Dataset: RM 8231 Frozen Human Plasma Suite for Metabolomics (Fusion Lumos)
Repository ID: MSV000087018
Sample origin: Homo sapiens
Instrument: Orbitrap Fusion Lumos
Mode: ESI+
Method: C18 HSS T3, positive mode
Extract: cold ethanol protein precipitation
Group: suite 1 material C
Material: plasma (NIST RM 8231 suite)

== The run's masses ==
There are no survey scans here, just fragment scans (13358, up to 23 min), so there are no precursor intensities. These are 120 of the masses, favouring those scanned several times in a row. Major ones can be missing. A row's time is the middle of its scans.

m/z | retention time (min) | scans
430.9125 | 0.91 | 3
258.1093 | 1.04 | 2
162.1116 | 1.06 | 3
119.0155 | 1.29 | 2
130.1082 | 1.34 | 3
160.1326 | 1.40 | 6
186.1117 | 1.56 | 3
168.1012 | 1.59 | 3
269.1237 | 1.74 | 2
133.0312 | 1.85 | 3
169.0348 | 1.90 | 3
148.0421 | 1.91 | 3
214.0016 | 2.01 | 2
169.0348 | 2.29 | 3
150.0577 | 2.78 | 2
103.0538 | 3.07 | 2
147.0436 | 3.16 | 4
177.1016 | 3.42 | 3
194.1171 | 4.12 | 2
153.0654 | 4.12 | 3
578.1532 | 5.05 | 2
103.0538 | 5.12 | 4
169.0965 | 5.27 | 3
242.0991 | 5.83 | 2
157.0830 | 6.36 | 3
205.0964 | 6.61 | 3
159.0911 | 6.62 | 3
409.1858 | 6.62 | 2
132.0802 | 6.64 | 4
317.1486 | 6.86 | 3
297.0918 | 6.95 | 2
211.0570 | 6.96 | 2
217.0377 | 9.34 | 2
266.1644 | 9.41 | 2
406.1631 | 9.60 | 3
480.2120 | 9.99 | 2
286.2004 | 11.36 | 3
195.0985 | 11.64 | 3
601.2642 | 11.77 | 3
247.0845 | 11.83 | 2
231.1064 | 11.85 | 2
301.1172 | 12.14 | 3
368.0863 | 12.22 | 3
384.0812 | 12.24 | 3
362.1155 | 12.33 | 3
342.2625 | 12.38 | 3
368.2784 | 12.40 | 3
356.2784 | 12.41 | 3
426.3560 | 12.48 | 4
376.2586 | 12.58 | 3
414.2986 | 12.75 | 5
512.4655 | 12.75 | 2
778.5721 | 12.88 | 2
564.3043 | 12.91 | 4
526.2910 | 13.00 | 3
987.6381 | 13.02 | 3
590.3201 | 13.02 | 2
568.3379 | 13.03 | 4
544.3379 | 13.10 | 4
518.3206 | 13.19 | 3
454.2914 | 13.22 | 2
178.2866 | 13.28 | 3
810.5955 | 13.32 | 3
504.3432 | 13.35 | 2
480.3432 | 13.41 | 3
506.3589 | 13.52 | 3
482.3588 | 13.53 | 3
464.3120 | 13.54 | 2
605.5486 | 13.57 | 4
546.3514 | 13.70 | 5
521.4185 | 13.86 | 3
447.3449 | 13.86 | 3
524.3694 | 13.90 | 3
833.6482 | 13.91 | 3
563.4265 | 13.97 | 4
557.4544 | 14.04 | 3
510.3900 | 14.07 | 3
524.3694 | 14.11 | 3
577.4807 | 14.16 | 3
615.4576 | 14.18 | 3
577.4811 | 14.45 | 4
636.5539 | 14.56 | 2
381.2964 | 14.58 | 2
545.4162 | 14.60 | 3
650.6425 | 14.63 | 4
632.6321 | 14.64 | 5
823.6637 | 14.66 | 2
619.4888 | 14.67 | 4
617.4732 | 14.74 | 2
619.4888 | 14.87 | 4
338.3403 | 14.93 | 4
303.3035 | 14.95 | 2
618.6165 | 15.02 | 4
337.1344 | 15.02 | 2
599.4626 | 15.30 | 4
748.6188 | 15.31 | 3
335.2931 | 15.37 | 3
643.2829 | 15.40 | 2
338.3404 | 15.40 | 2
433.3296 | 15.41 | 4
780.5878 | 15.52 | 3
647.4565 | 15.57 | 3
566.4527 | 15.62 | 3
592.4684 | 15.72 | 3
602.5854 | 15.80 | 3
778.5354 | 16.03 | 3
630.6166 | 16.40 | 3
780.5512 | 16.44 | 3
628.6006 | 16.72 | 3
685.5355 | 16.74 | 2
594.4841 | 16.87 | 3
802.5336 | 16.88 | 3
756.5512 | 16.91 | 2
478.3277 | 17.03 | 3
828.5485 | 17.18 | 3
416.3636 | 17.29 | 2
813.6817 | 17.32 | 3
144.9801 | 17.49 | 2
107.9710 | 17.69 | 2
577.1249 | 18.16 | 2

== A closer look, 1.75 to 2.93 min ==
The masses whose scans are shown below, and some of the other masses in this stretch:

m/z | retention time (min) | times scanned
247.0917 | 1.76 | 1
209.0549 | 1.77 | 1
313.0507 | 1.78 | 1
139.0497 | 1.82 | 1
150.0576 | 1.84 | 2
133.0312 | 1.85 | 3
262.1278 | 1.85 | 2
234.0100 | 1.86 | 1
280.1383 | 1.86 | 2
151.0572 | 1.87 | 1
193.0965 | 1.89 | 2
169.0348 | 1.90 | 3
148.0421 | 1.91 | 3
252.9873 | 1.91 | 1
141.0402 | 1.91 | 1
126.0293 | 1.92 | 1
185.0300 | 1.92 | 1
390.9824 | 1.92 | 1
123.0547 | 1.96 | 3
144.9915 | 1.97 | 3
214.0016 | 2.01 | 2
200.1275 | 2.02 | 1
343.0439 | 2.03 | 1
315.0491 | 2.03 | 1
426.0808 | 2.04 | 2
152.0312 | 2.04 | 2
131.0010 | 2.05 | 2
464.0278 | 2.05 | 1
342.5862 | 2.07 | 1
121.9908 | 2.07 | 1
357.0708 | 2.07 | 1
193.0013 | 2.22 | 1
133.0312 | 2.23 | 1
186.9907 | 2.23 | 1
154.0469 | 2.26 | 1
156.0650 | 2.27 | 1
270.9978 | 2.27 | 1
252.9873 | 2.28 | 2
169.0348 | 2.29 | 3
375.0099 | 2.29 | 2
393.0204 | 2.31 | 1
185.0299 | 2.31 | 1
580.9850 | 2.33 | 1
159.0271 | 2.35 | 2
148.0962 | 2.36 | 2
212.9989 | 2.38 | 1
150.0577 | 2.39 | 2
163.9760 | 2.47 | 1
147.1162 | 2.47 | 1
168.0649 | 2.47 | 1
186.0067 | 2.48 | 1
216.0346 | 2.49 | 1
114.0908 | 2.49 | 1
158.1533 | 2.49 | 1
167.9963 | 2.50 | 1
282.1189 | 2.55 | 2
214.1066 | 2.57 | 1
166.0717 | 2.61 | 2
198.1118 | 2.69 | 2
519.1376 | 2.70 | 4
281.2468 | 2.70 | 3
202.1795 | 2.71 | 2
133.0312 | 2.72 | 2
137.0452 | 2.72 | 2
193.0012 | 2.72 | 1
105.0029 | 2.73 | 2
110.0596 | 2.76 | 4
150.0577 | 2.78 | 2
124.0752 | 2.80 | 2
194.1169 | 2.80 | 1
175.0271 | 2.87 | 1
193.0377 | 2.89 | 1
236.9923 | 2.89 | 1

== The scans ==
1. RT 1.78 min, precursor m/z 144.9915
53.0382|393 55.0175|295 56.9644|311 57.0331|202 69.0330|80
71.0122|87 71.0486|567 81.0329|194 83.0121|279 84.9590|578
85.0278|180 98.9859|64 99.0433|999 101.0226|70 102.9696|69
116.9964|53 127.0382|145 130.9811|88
Small ions: 83.0121 C4H3O2+, 71.0122 C3H3O2+.

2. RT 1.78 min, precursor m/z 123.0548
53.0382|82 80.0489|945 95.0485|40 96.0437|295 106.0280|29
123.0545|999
Putatively Nicotinamide (C6H6N2O, [M+H]+): NC(=O)c1cccnc1. Belongs to Organoheterocyclic compounds > Pyridines and derivatives.
Peak assignments:
  53.0382 C4H5+ loss of C2H2N2O
  80.0489 C5H6N+ loss of HNCO
  96.0437 C5H6NO+ loss of HCN
  106.0280 C6H4NO+ loss of NH3
  123.0545 C6H7N2O+ precursor

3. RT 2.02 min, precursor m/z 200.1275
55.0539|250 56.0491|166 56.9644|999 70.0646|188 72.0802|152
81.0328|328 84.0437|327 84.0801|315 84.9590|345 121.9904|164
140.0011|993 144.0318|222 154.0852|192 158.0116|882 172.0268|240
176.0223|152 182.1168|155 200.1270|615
Ion C10H18NO3+, likely [M+H]+ of C10H17NO3; structure open. Much of the strong signal is not assigned to this ion.

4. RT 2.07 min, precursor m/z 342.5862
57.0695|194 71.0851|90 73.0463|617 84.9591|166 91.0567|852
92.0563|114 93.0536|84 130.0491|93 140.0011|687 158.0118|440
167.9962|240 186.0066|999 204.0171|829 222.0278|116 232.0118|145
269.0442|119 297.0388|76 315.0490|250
Small ions: 130.0491 C5H8NO3+, 93.0536 C3H9O3+, 71.0851 C5H11+, 57.0695 C4H9+.

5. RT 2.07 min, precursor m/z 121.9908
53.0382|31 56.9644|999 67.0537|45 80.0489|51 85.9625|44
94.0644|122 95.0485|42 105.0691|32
No annotation.

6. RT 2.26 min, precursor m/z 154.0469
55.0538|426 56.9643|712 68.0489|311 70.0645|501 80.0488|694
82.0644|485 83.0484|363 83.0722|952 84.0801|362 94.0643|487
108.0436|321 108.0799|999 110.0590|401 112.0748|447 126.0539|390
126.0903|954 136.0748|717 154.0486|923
Ion C7H8NO3+, likely [M+H]+ of C7H7NO3; structure open. Estimated probability 0.81.
Peak assignments:
  55.0538 C4H7+ loss of C3HNO3
  68.0489 C4H6N+ loss of C3H2O3
  70.0645 C4H8N+ loss of C3O3
  80.0488 C5H6N+ loss of C2H2O3
  82.0644 C5H8N+ loss of C2O3
  83.0484 C5H7O+ loss of C2HNO2
  108.0436 C6H6NO+ loss of CH2O2
  110.0590 C6H8NO+ loss of CO2
  126.0539 C6H8NO2+ loss of CO
  154.0486 C7H8NO3+ precursor

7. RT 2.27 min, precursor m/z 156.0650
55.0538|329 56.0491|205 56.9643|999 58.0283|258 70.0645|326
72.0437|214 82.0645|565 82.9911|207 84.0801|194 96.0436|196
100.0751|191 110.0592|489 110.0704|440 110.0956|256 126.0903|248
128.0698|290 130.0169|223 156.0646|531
Ion formula C7H10NO3+; adduct and structure open. Estimated probability 0.99.
Peak assignments:
  55.0538 C4H7+
  56.0491 C3H6N+
  58.0283 C2H4NO+ loss of C5H6O2
  70.0645 C4H8N+ loss of C3H2O3
  72.0437 C3H6NO+ loss of C4H4O2
  82.0645 C5H8N+ loss of C2H2O3
  84.0801 C5H10N+ loss of C2O3
  96.0436 C5H6NO+ loss of C2H4O2
  100.0751 C5H10NO+ loss of C2O2
  110.0592 C6H8NO+ loss of CH2O2
  128.0698 C6H10NO2+ loss of CO
  156.0646 C7H10NO3+ precursor
Ranked candidates for C7H9NO3 [M+H]+:
  allomethadione, C=CCN1C(=O)OC(C)C1=O, p=0.34
  3-amino-5-propan-2-ylideneoxolane-2,4-dione, CC(C)=C1OC(=O)C(N)C1=O, p=0.06
  something else, p=0.60

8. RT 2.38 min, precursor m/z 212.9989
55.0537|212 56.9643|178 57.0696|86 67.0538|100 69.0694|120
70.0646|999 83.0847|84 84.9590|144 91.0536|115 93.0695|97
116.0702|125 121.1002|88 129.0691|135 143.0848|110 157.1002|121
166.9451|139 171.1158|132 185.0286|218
Unassigned.

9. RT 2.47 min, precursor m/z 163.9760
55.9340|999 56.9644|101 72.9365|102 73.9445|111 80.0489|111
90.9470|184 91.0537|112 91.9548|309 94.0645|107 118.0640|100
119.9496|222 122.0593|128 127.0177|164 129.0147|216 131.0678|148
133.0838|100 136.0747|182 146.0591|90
Reads as iron adduct ion (FeC3H8O4+). Estimated probability 0.97.

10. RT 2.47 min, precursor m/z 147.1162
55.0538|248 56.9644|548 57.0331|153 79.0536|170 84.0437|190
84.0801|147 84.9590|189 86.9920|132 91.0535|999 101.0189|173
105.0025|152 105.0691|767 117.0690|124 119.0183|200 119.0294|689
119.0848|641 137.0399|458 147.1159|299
Losses from the precursor: C2H4 to 119.0848, C3H6 to 105.0691, C4H8 to 91.0535, C5H8 to 79.0536. Small ions: 119.0848 C9H11+, 117.0690 C9H9+, 105.0691 C8H9+, 91.0535 C7H7+, 79.0536 C6H7+, 55.0538 C4H7+. Often a marker: 91.0535 (benzyl or tropylium); isomers are possible.

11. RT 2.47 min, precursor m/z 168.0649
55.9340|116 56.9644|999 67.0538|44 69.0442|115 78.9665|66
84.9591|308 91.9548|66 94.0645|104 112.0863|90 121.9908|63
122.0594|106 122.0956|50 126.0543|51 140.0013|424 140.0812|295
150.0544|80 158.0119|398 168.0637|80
Tentative composition C8H10NO3+. Much of the strong signal is not assigned to this ion.

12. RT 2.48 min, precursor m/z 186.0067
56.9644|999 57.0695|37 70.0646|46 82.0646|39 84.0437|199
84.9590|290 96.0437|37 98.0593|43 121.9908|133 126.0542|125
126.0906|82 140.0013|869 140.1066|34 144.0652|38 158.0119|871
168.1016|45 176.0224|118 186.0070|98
Reads as calcium adduct ion (CaC5H8NO4+). Estimated probability 0.73.

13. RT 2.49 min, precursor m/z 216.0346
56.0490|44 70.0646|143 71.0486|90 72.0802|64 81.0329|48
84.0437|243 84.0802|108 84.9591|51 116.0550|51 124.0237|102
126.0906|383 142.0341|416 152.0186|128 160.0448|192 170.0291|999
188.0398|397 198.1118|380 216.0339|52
Losses from the precursor: CO to 188.0398, CH2O2 to 170.0291, CH2O2 + H2O to 152.0186, C2H2O3 to 142.0341.

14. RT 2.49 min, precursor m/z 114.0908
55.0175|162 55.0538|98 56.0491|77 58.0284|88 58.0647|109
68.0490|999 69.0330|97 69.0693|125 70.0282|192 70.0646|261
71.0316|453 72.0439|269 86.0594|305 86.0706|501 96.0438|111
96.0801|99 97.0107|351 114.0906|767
Ion C6H12NO+, likely [M+H]+ of C6H11NO; structure open. Estimated probability 0.71.
Peak assignments:
  55.0175 C3H3O+ loss of C3H9N
  55.0538 C4H7+ loss of C2H5NO
  56.0491 C3H6N+ loss of C3H6O
  58.0284 C2H4NO+ loss of C4H8
  58.0647 C3H8N+ loss of C3H4O
  68.0490 C4H6N+ loss of C2H6O
  69.0330 C4H5O+ loss of C2H7N
  69.0693 C5H9+ loss of CH3NO
  70.0282 C3H4NO+ loss of C3H8
  70.0646 C4H8N+ loss of C2H4O
  72.0439 C3H6NO+ loss of C3H6
  86.0594 C4H8NO+ loss of C2H4
  96.0801 C6H10N+ loss of H2O
  114.0906 C6H12NO+ precursor
Ranked candidates for C6H11NO [M+H]+:
  Caprolactam, OC1=NCCCCC1, p=0.32
  2-imino-4-methylpentanal, CC(C)CC(=N)C=O, p=0.05
  2-iminohexanal, CCCCC(=N)C=O, p=0.05
  something else, p=0.58

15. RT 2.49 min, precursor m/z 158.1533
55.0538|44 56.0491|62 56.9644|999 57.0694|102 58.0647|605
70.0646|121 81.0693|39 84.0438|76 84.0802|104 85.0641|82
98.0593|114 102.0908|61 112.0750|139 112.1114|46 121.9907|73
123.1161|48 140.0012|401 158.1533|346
Ion formula C9H20NO+; adduct and structure open.

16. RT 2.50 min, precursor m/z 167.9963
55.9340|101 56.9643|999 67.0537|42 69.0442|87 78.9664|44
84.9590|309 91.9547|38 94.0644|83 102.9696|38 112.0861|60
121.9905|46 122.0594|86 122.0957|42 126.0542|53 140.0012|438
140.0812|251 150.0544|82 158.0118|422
Reads as calcium adduct ion (CaC5H6NO3+). Estimated probability 0.65.

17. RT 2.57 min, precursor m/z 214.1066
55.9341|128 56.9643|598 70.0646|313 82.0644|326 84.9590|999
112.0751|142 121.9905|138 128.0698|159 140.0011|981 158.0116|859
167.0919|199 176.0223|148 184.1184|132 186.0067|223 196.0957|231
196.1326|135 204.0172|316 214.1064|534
Tentative composition C10H16NO4+. Much of the strong signal is not assigned to this ion.

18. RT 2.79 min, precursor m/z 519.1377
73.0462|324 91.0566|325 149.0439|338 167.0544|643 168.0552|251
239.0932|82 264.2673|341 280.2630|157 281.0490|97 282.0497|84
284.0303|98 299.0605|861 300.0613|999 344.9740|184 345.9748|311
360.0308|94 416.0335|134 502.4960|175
Small ions: 149.0439 C5H9O5+.

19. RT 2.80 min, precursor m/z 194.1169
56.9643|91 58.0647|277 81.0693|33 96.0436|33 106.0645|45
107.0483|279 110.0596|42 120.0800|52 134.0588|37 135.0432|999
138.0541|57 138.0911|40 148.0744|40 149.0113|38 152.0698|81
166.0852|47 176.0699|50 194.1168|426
Tentatively (4-carboxyphenyl)methyl-trimethylazanium, C[N+](C)(C)Cc1ccc(C(=O)O)cc1 or a related isomer (C11H16NO2, [M]+). Estimated probability 0.51.
Peak assignments:
  58.0647 C3H8N+
  106.0645 C7H8N+ loss of C4H8O2
  107.0483 C7H7O+ loss of C4H9NO
  110.0596 C6H8NO+ loss of C5H8O
  120.0800 C8H10N+ loss of C3H6O2
  135.0432 C8H7O2+ loss of C3H9N
  138.0541 C7H8NO2+ loss of C4H8
  138.0911 C8H12NO+ loss of C3H4O
  148.0744 C9H10NO+ loss of C2H6O
  152.0698 C8H10NO2+ loss of C3H6
  166.0852 C9H12NO2+ loss of C2H4
  194.1168 C11H16NO2+ precursor
Ranked candidates for C11H16NO2 [M]+:
  (4-carboxyphenyl)methyl-trimethylazanium, C[N+](C)(C)Cc1ccc(C(=O)O)cc1, p=0.32
  (3-carboxyphenyl)methyl-trimethylazanium, C[N+](C)(C)Cc1cccc(C(=O)O)c1, p=0.06
  something else, p=0.62

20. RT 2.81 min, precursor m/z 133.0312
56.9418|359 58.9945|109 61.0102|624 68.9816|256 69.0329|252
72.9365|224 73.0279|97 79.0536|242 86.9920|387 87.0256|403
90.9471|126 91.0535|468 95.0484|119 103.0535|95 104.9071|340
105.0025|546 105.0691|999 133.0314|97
Tentative composition C5H9O2S+. Another ion of the same compound would help confirm this. Much of the strong signal is not assigned to this ion.

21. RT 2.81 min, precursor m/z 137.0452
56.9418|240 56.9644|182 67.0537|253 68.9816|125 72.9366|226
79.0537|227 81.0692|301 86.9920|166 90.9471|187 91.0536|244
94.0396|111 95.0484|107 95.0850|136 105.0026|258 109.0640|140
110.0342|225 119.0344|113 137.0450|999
Ion C5H5N4O+, likely [M+H]+ of C5H4N4O; structure open. Much of the strong signal is not assigned to this ion.

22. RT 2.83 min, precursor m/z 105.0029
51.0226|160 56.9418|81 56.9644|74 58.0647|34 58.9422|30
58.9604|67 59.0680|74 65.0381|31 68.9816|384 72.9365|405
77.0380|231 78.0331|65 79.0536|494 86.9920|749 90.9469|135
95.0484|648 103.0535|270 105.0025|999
Losses from the precursor: H2O to 86.9920, 2 H2O to 68.9816.

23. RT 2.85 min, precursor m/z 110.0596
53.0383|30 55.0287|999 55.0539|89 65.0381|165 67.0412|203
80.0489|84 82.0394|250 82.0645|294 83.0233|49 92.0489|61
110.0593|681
Ion formula C6H8NO+; adduct and structure open. Possibly formed in the source.

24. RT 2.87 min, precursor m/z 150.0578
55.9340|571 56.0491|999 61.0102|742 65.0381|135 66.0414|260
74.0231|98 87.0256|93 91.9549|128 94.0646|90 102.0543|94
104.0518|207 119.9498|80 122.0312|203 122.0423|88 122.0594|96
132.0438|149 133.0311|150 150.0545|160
[M+H]+ of C5H11NO2S, probably Methionine, CSCCC(N)C(=O)O. Estimated probability 0.79. Class: Carboxylic acids and derivatives.
Peak assignments:
  56.0491 C3H6N+ loss of C2H6O2S
  61.0102 C2H5S+ loss of C3H7NO2
  65.0381 C5H5+
  74.0231 C2H4NO2+ loss of C3H8S
  87.0256 C4H7S+ loss of CH5NO2
  102.0543 C4H8NO2+ loss of CH4S
  104.0518 C4H10NS+ loss of CH2O2
  133.0311 C5H9O2S+ loss of NH3
Ranked candidates for C5H11NO2S [M+H]+:
  Methionine, CSCCC(N)C(=O)O, p=0.79
  something else, p=0.21

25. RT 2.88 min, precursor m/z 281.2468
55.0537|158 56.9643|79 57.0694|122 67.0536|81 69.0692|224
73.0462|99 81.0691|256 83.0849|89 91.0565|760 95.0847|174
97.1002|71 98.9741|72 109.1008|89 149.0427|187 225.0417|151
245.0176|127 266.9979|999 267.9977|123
Ion formula C18H33O2+; adduct and structure open. Much of the strong signal is not assigned to this ion.

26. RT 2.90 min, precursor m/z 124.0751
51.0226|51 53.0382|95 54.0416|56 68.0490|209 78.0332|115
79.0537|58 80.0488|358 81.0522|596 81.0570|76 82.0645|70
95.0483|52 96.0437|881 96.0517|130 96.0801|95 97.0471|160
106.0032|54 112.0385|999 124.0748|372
Ion C7H10NO+, likely [M+H]+ of C7H9NO; structure open.

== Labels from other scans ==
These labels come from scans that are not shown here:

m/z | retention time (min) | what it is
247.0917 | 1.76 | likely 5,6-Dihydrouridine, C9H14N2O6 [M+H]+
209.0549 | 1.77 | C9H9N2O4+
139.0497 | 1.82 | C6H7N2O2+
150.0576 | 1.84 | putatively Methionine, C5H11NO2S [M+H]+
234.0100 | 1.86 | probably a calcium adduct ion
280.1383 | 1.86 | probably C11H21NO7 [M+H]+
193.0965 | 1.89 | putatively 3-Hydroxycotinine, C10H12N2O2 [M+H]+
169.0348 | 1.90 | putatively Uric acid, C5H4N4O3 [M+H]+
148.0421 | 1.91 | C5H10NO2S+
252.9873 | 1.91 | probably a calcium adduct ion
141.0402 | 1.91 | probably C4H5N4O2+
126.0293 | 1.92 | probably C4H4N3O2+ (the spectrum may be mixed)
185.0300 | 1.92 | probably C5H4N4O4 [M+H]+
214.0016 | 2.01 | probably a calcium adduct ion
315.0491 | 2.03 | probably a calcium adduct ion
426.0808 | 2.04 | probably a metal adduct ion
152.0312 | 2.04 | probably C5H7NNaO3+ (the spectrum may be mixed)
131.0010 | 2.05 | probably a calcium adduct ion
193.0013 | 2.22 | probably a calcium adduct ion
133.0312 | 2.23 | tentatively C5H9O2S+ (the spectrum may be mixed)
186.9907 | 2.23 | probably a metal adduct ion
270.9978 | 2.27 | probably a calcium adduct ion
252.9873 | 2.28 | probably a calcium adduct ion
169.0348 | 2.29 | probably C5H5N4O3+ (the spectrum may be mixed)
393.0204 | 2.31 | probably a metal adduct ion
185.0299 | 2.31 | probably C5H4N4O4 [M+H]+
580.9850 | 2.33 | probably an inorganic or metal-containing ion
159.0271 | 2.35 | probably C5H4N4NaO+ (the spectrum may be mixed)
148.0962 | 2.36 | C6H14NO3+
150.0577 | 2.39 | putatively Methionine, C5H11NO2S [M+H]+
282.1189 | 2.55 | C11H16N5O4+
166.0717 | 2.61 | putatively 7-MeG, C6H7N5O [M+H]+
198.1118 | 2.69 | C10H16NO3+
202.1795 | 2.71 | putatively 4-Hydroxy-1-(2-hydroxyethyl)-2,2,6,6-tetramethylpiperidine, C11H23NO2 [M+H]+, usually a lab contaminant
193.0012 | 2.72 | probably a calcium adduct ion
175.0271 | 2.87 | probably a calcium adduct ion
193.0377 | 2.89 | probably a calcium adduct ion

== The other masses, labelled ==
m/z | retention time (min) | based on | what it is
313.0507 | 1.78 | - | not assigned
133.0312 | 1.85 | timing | probably [M+H-NH3]+ of the molecule that gives 150.0576 (putatively Methionine)
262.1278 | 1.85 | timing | probably [M+H-H2O]+ of the molecule that gives 280.1383 (C11H21NO7)
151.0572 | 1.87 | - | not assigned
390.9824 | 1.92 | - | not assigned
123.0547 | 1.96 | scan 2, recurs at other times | putatively Nicotinamide, C6H6N2O [M+H]+ (perhaps background, or a peak's tail)
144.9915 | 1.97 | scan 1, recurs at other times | not assigned (perhaps background, or a peak's tail)
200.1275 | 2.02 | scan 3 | probably C10H17NO3 [M+H]+ (the spectrum may be mixed)
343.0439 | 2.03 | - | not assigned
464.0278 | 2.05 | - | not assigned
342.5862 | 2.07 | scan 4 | not assigned
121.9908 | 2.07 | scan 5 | not assigned
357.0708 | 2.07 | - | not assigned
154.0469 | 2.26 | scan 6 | probably C7H7NO3 [M+H]+
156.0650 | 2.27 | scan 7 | C7H10NO3+
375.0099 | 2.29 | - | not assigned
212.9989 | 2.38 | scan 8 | not assigned
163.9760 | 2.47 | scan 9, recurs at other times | probably an iron adduct ion (perhaps background, or a peak's tail)
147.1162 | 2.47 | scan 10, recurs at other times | not assigned (perhaps background, or a peak's tail)
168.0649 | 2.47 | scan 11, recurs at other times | tentatively C8H10NO3+ (the spectrum may be mixed) (perhaps background, or a peak's tail)
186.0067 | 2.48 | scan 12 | probably a calcium adduct ion
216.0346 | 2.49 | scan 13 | not assigned
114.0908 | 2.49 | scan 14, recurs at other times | probably C6H11NO [M+H]+ (perhaps background, or a peak's tail)
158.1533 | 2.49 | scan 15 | probably C9H20NO+
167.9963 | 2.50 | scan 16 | probably a calcium adduct ion
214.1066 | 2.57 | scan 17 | tentatively C10H16NO4+ (the spectrum may be mixed)
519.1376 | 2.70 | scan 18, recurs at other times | not assigned (perhaps background, or a peak's tail)
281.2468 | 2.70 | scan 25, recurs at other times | probably C18H33O2+ (the spectrum may be mixed) (perhaps background, or a peak's tail)
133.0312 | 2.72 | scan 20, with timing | probably [M+H-NH3]+ of the molecule that gives 150.0577 (likely Methionine)
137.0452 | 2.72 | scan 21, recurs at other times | probably C5H4N4O [M+H]+ (the spectrum may be mixed) (perhaps background, or a peak's tail)
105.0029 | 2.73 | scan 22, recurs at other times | not assigned (perhaps background, or a peak's tail)
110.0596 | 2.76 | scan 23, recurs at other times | probably C6H8NO+ (perhaps background, or a peak's tail)
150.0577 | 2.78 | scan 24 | likely Methionine, C5H11NO2S [M+H]+
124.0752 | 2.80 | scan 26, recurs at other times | probably C7H9NO [M+H]+ (perhaps background, or a peak's tail)
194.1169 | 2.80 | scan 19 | tentatively (4-carboxyphenyl)methyl-trimethylazanium or an isomer, C11H16NO2 [M]+, usually a lab contaminant
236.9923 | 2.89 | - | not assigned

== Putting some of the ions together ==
- At 1.84 min, 2 masses probably come from one molecule, putatively Methionine (C5H11NO2S): 150.0576 [M+H]+ and 133.0312 [M+H-NH3]+.
- At 1.86 min, 2 masses probably come from one molecule, C11H21NO7: 280.1383 [M+H]+ and 262.1278 [M+H-H2O]+.
- At 2.78 min, 2 masses probably come from one molecule, likely Methionine (C5H11NO2S): 150.0577 [M+H]+ and 133.0312 [M+H-NH3]+.